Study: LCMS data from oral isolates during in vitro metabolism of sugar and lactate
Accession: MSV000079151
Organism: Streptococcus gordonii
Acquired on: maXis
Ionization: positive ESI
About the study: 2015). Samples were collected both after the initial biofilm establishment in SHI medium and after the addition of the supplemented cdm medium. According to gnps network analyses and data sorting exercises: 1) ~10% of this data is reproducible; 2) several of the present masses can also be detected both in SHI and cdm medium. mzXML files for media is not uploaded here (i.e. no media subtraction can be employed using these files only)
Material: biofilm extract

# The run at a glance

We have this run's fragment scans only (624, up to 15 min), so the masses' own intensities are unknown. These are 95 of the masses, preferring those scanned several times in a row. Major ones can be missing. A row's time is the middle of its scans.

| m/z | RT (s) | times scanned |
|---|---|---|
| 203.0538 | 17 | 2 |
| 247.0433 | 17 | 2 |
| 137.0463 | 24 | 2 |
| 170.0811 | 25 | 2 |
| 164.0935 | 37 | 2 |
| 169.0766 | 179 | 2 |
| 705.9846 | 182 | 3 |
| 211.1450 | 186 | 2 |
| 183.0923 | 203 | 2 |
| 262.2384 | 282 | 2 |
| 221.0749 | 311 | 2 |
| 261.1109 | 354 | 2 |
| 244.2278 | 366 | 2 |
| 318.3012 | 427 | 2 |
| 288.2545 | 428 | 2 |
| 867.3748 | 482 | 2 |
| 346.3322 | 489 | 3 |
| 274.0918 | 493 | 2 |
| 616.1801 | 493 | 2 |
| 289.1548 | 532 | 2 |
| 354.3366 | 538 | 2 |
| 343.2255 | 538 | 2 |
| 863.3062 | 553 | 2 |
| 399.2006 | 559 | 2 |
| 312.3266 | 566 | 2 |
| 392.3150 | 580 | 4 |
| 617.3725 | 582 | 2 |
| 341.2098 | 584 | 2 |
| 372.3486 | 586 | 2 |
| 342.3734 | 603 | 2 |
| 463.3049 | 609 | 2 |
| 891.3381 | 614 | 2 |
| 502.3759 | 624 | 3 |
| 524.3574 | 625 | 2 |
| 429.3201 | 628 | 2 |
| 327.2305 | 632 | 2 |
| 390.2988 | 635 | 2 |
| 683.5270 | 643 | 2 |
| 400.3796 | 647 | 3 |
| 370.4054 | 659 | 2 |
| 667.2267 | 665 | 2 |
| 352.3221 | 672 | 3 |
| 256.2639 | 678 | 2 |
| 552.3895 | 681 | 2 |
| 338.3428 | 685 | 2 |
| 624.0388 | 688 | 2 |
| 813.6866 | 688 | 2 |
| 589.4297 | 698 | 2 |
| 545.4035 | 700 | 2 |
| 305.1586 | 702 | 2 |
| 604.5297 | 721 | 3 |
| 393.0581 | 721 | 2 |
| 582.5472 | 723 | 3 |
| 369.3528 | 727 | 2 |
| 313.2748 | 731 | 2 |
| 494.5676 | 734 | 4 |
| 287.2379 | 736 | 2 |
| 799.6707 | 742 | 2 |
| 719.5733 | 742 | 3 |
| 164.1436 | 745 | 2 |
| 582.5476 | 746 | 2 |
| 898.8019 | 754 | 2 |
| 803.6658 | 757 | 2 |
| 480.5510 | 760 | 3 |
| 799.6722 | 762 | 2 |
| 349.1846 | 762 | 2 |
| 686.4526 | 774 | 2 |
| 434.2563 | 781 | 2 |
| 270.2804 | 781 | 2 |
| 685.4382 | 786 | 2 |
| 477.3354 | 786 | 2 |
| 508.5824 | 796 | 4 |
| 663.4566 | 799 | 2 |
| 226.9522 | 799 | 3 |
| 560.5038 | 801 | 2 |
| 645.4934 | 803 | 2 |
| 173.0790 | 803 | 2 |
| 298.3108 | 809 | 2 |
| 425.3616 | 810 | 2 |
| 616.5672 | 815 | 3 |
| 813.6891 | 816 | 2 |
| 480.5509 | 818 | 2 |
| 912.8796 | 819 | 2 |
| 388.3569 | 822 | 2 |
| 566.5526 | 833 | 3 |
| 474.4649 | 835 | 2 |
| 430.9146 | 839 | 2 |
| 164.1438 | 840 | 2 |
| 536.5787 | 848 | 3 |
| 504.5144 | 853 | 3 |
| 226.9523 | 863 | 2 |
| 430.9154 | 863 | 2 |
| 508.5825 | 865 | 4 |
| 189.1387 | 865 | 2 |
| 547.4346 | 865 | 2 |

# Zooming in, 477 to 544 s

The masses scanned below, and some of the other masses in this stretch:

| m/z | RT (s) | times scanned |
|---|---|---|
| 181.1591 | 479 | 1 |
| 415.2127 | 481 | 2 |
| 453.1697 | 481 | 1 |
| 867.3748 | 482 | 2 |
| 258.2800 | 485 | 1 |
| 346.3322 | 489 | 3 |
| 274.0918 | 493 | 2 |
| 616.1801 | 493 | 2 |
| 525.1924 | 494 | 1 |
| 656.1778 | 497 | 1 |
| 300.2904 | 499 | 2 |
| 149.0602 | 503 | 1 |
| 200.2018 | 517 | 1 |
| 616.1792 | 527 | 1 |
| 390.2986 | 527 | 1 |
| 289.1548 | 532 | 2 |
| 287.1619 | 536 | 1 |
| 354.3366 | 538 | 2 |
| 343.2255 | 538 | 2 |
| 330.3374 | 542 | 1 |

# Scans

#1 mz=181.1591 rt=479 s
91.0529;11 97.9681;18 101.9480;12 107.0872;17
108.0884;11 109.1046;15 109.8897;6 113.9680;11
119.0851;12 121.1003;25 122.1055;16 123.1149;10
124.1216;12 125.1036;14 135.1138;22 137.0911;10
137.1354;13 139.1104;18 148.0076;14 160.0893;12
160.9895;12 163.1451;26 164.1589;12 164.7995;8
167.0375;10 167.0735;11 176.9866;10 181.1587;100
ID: Best ion formula, uncertain: C12H21O+. Much of the strong signal is not assigned to this ion.

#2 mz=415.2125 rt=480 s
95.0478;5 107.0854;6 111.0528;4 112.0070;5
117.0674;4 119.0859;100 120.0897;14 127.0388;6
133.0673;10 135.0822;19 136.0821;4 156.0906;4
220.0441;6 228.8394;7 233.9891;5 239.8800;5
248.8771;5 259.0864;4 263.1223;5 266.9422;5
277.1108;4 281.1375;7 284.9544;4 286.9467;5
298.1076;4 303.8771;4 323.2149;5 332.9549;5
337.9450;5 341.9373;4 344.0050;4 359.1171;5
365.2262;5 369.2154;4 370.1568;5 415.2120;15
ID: C24H31O6+; most likely C24H30O6 as [M+H]+. No structure assigned.
Peaks:
  415.2120: C24H31O6+ (precursor)
  281.1375: C15H21O5+
  127.0388: C6H7O3+
  119.0859: C9H11+
  107.0854: C8H11+
  95.0478: C6H7O+

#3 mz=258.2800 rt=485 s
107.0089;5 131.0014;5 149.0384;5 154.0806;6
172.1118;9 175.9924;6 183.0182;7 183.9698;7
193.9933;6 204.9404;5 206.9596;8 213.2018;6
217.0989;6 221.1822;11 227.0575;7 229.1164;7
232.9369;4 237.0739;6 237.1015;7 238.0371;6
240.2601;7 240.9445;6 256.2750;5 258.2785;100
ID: Best ion formula, uncertain: C16H36NO+. This scan alone may not settle the call.

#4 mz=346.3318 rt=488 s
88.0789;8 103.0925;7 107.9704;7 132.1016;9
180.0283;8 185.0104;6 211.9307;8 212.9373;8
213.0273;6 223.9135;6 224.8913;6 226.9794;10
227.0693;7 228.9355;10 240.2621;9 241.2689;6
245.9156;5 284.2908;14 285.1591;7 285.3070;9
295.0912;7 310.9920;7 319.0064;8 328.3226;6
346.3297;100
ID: Best ion formula, uncertain: C20H44NO3+. This scan alone may not settle the call.

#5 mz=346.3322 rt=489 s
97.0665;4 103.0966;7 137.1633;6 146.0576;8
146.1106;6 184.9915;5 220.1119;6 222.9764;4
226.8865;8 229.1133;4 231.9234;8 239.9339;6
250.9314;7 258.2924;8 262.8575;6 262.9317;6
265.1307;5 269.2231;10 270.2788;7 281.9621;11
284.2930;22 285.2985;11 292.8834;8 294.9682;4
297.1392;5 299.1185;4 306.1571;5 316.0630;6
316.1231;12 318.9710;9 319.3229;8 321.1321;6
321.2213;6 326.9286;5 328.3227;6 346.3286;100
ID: Best ion formula, uncertain: C20H44NO3+.

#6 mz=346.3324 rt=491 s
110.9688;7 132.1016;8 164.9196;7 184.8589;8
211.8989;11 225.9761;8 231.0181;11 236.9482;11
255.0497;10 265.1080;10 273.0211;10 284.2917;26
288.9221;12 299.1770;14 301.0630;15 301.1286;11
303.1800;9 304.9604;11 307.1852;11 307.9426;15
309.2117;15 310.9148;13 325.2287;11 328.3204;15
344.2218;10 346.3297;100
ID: Best ion formula, uncertain: C20H44NO3+. Much of the strong signal is not assigned to this ion.

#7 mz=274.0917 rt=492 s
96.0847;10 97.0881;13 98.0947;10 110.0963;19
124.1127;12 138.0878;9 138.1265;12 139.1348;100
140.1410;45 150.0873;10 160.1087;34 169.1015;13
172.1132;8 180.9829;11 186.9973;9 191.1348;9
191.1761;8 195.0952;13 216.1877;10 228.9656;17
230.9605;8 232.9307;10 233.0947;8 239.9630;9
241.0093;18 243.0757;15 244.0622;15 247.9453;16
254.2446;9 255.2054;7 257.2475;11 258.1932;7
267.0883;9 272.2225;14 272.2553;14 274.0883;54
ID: Low-mass fragments fit 98.0947 C6H12N+.

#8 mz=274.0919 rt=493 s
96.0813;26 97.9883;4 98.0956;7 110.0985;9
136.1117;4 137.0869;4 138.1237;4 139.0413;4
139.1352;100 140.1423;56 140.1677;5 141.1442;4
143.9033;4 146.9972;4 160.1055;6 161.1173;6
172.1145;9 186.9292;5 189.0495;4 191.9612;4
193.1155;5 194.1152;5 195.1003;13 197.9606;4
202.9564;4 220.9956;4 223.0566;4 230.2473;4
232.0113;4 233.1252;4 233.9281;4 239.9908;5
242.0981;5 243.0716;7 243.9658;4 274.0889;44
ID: Low-mass fragments fit 98.0956 C6H12N+, 96.0813 C6H10N+.

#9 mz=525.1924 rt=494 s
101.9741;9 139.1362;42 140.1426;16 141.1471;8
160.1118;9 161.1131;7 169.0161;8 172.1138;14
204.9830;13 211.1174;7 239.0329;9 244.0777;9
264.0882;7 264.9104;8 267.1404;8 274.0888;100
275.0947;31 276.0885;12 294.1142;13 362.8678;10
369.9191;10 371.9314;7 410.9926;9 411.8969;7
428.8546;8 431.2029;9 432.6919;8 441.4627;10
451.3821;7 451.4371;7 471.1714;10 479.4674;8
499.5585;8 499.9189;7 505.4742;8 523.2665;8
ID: Low-mass fragments fit 140.1426 C9H18N+.

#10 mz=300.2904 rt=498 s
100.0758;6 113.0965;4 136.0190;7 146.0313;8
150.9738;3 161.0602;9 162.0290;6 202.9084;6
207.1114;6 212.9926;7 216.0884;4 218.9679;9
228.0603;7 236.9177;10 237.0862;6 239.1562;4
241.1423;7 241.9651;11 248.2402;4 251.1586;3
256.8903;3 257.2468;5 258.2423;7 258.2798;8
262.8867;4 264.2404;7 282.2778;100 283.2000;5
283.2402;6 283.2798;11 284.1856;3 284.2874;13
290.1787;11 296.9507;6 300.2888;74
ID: C18H38NO2+; most likely C18H37NO2 as [M+H]+. No structure assigned.
Peaks:
  300.2888: C18H38NO2+ (precursor)
  282.2778: C18H36NO+ (H2O lost)
  258.2798: C16H36NO+ (C2H2O lost)
  258.2423: C15H32NO2+ (C3H6 lost)
  257.2468: C16H33O2+ (C2H5N lost)
  100.0758: C5H10NO+

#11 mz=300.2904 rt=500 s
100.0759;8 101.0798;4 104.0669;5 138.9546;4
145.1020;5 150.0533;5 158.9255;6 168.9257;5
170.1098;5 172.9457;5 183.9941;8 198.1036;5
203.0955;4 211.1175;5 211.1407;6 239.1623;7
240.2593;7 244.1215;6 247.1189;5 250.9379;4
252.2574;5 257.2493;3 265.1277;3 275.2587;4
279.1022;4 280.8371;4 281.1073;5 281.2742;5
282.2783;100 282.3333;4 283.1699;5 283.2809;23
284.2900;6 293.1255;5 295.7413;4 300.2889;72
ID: C18H38NO2+; most likely C18H37NO2 as [M+H]+. No structure assigned.
Peaks:
  300.2889: C18H38NO2+ (precursor)
  282.2783: C18H36NO+ (H2O lost)
  100.0759: C5H10NO+

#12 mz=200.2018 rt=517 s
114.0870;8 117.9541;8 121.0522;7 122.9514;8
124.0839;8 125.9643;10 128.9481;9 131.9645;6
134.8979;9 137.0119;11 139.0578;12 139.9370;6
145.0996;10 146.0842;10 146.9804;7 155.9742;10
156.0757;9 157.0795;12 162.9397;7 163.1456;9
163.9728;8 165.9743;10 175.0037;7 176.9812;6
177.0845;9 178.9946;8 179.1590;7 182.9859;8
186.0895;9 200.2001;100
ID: Best ion formula, uncertain: C12H26NO+.

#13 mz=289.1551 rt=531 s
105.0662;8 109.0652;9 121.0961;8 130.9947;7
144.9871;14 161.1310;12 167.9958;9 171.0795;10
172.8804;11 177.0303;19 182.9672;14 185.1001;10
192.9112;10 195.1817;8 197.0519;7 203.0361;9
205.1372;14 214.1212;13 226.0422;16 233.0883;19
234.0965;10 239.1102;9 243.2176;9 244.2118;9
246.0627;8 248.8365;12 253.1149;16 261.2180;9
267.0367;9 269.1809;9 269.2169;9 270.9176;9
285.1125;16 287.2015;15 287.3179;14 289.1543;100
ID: Best ion formula, uncertain: C12H27NaO4P+. This scan alone may not settle the call.

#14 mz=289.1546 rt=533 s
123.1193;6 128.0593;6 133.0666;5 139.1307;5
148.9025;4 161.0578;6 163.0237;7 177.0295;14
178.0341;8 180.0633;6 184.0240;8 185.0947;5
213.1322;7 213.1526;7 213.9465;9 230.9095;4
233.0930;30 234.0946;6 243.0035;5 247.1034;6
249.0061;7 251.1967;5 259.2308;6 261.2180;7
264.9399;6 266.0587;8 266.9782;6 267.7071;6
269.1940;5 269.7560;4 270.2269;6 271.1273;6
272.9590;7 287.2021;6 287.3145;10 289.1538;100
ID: Best ion formula, uncertain: C12H27NaO4P+. This scan alone may not settle the call.

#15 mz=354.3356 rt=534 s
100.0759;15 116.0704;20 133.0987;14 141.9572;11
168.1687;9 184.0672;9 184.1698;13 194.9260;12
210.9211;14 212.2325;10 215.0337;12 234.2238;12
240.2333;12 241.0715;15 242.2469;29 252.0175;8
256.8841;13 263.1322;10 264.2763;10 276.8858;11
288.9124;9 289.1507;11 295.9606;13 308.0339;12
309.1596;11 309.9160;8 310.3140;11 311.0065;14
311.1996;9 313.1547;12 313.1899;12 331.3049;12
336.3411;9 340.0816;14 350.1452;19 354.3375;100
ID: Best ion formula, uncertain: C22H44NO2+. This scan alone may not settle the call. Much of the strong signal is not assigned to this ion.

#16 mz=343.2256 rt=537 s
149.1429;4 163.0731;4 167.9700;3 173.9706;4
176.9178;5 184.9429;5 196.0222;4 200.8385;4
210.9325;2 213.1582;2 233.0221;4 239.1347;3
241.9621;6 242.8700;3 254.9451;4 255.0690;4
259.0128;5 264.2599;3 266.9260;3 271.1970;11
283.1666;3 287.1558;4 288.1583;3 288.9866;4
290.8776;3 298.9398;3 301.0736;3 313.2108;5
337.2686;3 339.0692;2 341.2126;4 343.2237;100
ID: Best ion formula, uncertain: C20H32NaO3+. This ion alone may not settle the call.

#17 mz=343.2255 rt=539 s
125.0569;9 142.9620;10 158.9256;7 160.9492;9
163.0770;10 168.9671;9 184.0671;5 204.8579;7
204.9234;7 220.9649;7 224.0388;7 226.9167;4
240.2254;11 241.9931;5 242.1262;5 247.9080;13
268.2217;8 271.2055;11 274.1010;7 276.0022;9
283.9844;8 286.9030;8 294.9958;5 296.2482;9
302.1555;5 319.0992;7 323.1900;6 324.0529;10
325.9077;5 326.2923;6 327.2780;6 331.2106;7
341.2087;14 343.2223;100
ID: Best ion formula, uncertain: C20H32NaO3+. This ion alone may not settle the call.

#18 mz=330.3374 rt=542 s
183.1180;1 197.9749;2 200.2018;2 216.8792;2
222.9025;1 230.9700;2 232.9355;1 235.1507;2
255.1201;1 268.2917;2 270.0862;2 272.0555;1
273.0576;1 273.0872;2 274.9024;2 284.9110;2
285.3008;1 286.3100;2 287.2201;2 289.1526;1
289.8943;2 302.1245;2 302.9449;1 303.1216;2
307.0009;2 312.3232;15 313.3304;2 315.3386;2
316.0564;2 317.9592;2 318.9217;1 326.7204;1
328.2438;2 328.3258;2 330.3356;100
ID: Best ion formula, uncertain: C20H44NO2+.

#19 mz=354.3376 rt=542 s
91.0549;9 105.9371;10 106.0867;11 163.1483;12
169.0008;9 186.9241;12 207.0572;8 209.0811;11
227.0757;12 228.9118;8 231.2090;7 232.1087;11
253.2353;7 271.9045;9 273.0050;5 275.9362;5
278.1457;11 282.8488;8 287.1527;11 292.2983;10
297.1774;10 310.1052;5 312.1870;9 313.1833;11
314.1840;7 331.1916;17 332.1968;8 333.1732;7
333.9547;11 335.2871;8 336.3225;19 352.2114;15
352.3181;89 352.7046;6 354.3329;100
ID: Best ion formula, uncertain: C22H44NO2+.

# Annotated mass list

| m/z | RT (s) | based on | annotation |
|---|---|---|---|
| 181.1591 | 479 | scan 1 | tentatively C12H21O+ (the spectrum may be mixed) |
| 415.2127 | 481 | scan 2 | probably C24H30O6 [M+H]+ |
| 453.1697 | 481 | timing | probably [M+K]+ of the molecule that gives 415.2127 (C24H30O6) |
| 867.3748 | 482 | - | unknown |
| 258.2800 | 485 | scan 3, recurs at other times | tentatively C16H36NO+ (perhaps background, or a peak's tail) |
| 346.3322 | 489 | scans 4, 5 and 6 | tentatively C20H44NO3+ |
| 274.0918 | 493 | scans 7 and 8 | unknown |
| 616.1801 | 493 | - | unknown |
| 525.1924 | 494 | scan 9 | unknown |
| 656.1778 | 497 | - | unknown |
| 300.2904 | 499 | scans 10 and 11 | probably C18H37NO2 [M+H]+ |
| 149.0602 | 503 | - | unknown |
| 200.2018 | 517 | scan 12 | tentatively C12H26NO+ |
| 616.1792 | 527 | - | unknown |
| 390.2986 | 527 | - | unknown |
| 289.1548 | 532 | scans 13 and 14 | tentatively C12H27NaO4P+ |
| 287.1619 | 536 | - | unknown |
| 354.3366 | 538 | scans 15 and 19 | tentatively C22H44NO2+ (the spectrum may be mixed) |
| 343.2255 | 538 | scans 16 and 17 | tentatively C20H32NaO3+ |
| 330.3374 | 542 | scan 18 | tentatively C20H44NO2+ |

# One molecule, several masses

- At 481 s, 2 masses probably come from one molecule, C24H30O6: 415.2127 [M+H]+ and 453.1697 [M+K]+.